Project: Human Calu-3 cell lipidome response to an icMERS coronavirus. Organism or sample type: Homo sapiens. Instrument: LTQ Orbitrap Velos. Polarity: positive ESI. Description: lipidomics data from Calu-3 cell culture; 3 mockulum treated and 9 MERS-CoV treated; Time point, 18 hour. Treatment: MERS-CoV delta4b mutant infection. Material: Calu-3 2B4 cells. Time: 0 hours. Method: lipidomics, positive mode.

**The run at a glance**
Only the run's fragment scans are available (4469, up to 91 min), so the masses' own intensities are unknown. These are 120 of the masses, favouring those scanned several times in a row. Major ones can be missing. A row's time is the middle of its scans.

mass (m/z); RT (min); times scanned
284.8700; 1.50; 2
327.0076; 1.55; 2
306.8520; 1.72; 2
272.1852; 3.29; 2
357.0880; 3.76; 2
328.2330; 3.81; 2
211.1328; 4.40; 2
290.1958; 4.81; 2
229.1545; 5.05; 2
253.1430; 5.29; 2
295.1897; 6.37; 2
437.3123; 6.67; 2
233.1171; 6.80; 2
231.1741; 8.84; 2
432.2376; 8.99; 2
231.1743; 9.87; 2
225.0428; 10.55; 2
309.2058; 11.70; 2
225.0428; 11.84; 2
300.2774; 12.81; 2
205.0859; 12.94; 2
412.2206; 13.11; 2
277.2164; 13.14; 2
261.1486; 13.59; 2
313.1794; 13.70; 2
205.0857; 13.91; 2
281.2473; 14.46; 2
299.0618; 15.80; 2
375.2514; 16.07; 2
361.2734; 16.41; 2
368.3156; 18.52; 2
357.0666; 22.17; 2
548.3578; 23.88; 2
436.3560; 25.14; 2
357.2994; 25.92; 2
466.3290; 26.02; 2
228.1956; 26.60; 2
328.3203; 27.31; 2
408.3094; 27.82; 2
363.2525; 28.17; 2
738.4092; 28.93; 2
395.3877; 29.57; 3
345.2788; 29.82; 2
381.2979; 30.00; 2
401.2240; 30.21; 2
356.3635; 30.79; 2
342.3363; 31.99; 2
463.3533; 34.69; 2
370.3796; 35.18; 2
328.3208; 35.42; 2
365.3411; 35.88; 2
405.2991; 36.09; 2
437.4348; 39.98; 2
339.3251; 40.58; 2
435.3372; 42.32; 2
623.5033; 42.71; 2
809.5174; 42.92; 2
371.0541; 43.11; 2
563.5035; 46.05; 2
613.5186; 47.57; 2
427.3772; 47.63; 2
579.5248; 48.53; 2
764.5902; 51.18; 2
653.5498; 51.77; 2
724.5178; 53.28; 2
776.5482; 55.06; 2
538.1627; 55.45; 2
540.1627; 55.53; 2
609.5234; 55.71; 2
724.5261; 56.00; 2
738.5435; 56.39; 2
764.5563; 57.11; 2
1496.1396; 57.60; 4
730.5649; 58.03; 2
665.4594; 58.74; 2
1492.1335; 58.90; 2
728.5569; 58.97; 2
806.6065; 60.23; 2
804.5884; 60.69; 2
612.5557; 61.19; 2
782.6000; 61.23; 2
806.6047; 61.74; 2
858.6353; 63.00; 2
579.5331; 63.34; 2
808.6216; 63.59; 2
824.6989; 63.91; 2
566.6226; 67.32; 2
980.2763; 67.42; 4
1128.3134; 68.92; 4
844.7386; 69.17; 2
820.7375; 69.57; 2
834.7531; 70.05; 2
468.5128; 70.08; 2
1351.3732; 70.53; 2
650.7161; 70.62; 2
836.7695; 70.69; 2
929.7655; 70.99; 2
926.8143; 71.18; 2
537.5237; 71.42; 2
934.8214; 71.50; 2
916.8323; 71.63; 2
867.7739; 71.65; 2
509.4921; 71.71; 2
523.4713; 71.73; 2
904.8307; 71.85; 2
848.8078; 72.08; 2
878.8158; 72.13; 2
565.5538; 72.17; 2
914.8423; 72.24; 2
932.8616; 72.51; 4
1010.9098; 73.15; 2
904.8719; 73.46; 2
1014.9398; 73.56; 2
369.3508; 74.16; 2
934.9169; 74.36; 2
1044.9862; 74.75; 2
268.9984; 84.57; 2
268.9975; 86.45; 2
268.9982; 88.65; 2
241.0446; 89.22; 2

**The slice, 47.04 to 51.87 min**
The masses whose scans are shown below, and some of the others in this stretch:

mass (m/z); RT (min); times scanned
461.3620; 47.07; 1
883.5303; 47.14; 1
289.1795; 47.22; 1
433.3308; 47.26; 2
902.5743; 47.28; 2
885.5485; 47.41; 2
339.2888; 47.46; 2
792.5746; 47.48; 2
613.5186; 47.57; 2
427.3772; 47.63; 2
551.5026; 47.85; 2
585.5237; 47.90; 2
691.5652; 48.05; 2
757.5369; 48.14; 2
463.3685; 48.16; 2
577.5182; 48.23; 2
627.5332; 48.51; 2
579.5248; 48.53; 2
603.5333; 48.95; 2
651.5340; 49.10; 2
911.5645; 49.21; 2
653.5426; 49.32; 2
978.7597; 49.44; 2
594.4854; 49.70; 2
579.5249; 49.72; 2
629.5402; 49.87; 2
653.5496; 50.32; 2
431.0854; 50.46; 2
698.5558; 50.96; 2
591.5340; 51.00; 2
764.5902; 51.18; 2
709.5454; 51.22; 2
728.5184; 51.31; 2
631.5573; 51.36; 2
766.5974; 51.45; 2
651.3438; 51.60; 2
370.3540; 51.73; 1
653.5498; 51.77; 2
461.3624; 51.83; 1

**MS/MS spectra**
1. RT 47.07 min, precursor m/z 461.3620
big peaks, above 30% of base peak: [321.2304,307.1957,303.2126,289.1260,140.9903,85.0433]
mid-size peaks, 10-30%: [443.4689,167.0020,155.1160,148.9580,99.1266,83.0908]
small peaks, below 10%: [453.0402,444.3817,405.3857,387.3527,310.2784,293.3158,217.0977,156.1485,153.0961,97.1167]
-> Ion formula probably C29H49O4+. This scan alone may not settle the call. Some main peaks are unassigned, so the spectrum may be mixed.

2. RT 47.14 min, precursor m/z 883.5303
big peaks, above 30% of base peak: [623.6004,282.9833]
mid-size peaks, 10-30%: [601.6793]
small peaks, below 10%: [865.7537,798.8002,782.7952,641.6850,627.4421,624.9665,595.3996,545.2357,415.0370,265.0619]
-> Composition C45H81NaO13P+; not identified further. This scan alone may not settle the call.

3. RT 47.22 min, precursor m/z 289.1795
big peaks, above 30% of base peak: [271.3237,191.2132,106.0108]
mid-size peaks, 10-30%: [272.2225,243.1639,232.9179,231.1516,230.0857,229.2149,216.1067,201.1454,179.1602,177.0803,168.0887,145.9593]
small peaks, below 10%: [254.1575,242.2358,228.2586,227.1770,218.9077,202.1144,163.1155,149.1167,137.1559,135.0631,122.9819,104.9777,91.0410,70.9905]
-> Ion formula probably C18H25O3+. This scan alone may not settle the call. Some main peaks are unassigned, so the spectrum may be mixed.

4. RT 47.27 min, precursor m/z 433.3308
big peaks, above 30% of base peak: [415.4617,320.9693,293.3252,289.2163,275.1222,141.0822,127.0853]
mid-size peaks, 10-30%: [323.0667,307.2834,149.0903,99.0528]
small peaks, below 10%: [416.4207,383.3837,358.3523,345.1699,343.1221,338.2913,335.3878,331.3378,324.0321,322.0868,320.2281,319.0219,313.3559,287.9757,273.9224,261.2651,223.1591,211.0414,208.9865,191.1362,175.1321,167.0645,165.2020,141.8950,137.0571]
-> Ion formula probably C27H45O4+. Some main peaks are unassigned, so the spectrum may be mixed.

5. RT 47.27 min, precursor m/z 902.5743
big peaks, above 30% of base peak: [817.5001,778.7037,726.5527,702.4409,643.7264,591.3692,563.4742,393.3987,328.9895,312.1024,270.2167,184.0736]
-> Composition C47H85NO13P+; not identified further. Class: Glycerophospholipids. This ion alone may not settle the call.
Peak assignments: 184.0736: C5H15NO4P+; 312.1024: C21H14NO2+; 328.9895: C8H10O12P+; 591.3692: C33H54NO6P+•; 726.5527: C41H76NO9+ loss of C6H9O4P; 817.5001: C46H74O10P+

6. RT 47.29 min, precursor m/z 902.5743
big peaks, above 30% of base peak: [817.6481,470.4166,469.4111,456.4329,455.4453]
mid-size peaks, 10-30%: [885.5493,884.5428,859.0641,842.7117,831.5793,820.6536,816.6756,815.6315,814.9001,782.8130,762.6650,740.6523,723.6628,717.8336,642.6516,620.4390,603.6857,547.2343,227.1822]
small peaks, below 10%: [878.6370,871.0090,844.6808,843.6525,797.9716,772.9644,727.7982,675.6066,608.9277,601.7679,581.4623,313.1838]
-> Ion formula probably C47H85NO13P+. This scan alone may not settle the call.

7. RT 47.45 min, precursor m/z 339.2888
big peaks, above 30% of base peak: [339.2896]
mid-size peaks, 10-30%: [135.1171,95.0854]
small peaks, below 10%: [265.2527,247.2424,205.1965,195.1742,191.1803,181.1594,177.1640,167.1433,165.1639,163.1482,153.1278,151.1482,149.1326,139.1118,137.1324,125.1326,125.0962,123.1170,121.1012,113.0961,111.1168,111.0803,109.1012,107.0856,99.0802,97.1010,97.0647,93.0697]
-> Composition C21H39O3+; not identified further.
Peak assignments: 93.0697: C7H9+; 95.0854: C7H11+; 97.0647: C6H9O+; 97.1010: C7H13+; 99.0802: C6H11O+; 107.0856: C8H11+; 109.1012: C8H13+; 111.0803: C7H11O+; 111.1168: C8H15+; 113.0961: C7H13O+; 121.1012: C9H13+; 123.1170: C9H15+; 125.0962: C8H13O+; 125.1326: C9H17+; 135.1171: C10H15+; 137.1324: C10H17+; 139.1118: C9H15O+; 149.1326: C11H17+ loss of C10H22O3; 151.1482: C11H19+ loss of C10H20O3; 153.1278: C10H17O+ loss of C11H22O2; 163.1482: C12H19+ loss of C9H20O3; 165.1639: C12H21+ loss of C9H18O3; 167.1433: C11H19O+ loss of C10H20O2; 177.1640: C13H21+ loss of C8H18O3; 181.1594: C12H21O+ loss of C9H18O2; 191.1803: C14H23+ loss of C7H16O3; 195.1742: C13H23O+ loss of C8H16O2; 247.2424: C18H31+ loss of C3H8O3; 265.2527: C18H33O+ loss of C3H6O2; 339.2896: C21H39O3+ (precursor)

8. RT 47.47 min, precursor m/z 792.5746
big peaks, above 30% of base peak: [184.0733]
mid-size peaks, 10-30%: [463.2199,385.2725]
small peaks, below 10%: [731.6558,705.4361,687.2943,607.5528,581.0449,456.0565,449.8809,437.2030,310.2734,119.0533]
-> Likely formula C42H82NO10P ([M+H]+, ion C42H83NO10P+).
Peak assignments: 184.0733: C5H15NO4P+; 310.2734: C19H36NO2+

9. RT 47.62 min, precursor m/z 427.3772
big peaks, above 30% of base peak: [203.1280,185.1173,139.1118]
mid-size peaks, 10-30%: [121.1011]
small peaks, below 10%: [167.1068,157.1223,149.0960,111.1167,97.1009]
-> Likely formula C26H50O4 ([M+H]+, ion C26H51O4+). Class: Fatty Acyls.
Peak assignments: 121.1011: C9H13+; 139.1118: C9H15O+; 185.1173: C10H17O3+; 203.1280: C10H19O4+
Chance of each structure for C26H50O4 [M+H]+: bis (2ethylhexyl) sebacate, CCCCC(CC)COC(=O)CCCCCCCCC(=O)OCC(CC)CCCC 0.22; Dioctyl sebacate, CCCCCCCCOC(=O)CCCCCCCCC(=O)OCCCCCCCC 0.09; other 0.69

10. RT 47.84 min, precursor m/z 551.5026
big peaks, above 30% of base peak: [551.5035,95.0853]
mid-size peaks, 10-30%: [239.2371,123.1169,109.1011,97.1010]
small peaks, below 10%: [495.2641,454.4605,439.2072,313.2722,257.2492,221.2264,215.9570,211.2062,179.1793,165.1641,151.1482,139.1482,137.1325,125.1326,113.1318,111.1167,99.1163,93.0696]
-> Composition C35H67O4+; not identified further. Class: Glycerolipids.
Peak assignments: 95.0853: C7H11+; 97.1010: C7H13+; 109.1011: C8H13+; 111.1167: C8H15+; 123.1169: C9H15+; 125.1326: C9H17+; 137.1325: C10H17+; 151.1482: C11H19+; 165.1641: C12H21+; 211.2062: C14H27O+; 221.2264: C16H29+; 239.2371: C16H31O+; 551.5035: C35H67O4+ (precursor)

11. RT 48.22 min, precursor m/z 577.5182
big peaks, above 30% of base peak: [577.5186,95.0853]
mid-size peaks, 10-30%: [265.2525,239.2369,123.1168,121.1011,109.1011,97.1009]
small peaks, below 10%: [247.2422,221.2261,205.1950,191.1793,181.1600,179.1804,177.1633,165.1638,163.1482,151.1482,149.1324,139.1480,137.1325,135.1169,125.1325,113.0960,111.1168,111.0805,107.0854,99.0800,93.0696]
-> Composition C37H69O4+; not identified further. Class: Glycerolipids.
Peak assignments: 93.0696: C7H9+; 95.0853: C7H11+; 97.1009: C7H13+; 107.0854: C8H11+; 109.1011: C8H13+; 111.1168: C8H15+; 113.0960: C7H13O+; 121.1011: C9H13+; 123.1168: C9H15+; 125.1325: C9H17+; 135.1169: C10H15+; 137.1325: C10H17+; 149.1324: C11H17+; 151.1482: C11H19+; 163.1482: C12H19+; 165.1638: C12H21+; 221.2261: C16H29+; 239.2369: C16H31O+; 247.2422: C18H31+; 265.2525: C18H33O+; 577.5186: C37H69O4+ (precursor)

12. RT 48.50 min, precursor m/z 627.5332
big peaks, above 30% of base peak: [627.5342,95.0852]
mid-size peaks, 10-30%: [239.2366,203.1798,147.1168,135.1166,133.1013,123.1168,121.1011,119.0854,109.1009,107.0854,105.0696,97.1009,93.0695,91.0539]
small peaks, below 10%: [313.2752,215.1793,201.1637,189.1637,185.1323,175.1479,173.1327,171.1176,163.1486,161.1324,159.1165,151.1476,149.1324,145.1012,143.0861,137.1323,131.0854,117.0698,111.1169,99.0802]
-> Likely formula C41H72O5 ([M+H-H2O]+, ion C41H71O4+). Class: Glycerolipids.
Peak assignments: 91.0539: C7H7+; 93.0695: C7H9+; 95.0852: C7H11+; 97.1009: C7H13+; 99.0802: C6H11O+; 105.0696: C8H9+; 107.0854: C8H11+; 109.1009: C8H13+; 111.1169: C8H15+; 117.0698: C9H9+; 119.0854: C9H11+; 121.1011: C9H13+; 123.1168: C9H15+; 131.0854: C10H11+; 133.1013: C10H13+; 135.1166: C10H15+; 137.1323: C10H17+; 143.0861: C11H11+; 145.1012: C11H13+; 147.1168: C11H15+; 149.1324: C11H17+; 151.1476: C11H19+; 159.1165: C12H15+; 161.1324: C12H17+; 163.1486: C12H19+; 171.1176: C13H15+; 173.1327: C13H17+; 175.1479: C13H19+; 185.1323: C14H17+; 189.1637: C14H21+; 201.1637: C15H21+; 203.1798: C15H23+; 215.1793: C16H23+; 239.2366: C16H31O+; 627.5342: C41H71O4+ (precursor)

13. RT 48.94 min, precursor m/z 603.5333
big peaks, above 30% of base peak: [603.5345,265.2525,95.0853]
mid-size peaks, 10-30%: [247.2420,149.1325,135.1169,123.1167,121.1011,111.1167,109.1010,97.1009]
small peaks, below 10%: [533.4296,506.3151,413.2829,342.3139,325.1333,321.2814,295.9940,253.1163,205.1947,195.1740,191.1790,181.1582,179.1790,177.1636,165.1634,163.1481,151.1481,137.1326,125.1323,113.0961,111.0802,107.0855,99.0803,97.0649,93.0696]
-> Likely formula C39H72O5 ([M+H-H2O]+, ion C39H71O4+).
Peak assignments: 93.0696: C7H9+; 95.0853: C7H11+; 97.1009: C7H13+; 107.0855: C8H11+; 109.1010: C8H13+; 111.1167: C8H15+; 113.0961: C7H13O+; 121.1011: C9H13+; 123.1167: C9H15+; 125.1323: C9H17+; 135.1169: C10H15+; 137.1326: C10H17+; 149.1325: C11H17+; 151.1481: C11H19+; 163.1481: C12H19+; 165.1634: C12H21+; 177.1636: C13H21+; 191.1790: C14H23+; 205.1947: C15H25+; 247.2420: C18H31+; 265.2525: C18H33O+; 603.5345: C39H71O4+ (precursor)

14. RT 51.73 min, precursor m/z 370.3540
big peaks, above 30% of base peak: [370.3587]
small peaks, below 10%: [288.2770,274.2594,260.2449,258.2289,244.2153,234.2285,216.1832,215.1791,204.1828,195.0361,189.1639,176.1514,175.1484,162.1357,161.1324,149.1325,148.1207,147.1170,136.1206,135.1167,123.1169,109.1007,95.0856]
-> Composition C27H45+; not identified further. The selected precursor is its M+1 isotope peak.

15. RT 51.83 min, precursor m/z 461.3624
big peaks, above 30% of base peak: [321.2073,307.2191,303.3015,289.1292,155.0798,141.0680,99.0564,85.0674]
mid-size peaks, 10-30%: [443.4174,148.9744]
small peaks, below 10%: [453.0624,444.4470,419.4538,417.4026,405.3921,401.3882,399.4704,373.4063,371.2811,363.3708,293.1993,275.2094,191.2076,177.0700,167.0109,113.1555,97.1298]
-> Composition C29H49O4+; not identified further. This scan alone may not settle the call. Some main peaks are unassigned, so the spectrum may be mixed.

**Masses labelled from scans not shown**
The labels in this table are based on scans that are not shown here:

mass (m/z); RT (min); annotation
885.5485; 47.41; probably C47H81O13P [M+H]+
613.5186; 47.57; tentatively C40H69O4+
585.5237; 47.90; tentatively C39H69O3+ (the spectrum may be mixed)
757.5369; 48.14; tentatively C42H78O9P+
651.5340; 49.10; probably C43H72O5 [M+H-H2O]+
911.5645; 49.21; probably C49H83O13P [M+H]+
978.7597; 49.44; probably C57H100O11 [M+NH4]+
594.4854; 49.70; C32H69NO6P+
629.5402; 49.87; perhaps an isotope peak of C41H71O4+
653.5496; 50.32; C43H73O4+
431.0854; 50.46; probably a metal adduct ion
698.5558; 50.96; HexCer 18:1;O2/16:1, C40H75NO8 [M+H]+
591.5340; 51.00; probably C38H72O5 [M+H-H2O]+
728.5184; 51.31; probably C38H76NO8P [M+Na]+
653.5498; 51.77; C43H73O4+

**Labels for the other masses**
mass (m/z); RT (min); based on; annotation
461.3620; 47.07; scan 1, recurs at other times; tentatively C29H49O4+ (the spectrum may be mixed) (perhaps background, or a peak's tail)
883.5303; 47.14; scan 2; probably C45H81NaO13P+
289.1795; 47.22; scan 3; tentatively C18H25O3+ (the spectrum may be mixed)
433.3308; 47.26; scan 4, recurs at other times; tentatively C27H45O4+ (the spectrum may be mixed) (perhaps background, or a peak's tail)
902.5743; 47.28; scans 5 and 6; probably C47H85NO13P+
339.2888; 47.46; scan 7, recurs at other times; C21H39O3+ (perhaps background, or a peak's tail)
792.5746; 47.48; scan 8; probably C42H82NO10P [M+H]+
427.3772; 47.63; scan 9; probably C26H50O4 [M+H]+
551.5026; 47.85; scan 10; C35H67O4+
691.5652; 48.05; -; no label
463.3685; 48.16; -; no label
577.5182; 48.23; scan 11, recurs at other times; C37H69O4+ (perhaps background, or a peak's tail)
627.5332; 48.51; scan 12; probably C41H72O5 [M+H-H2O]+
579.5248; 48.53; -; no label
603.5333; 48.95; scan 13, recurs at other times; probably C39H72O5 [M+H-H2O]+ (perhaps background, or a peak's tail)
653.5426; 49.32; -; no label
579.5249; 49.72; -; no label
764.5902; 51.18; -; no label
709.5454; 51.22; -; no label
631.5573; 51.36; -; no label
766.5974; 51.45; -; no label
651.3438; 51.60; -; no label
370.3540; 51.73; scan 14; perhaps an isotope peak of C27H45+
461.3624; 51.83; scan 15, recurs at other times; probably C29H49O4+ (the spectrum may be mixed) (perhaps background, or a peak's tail)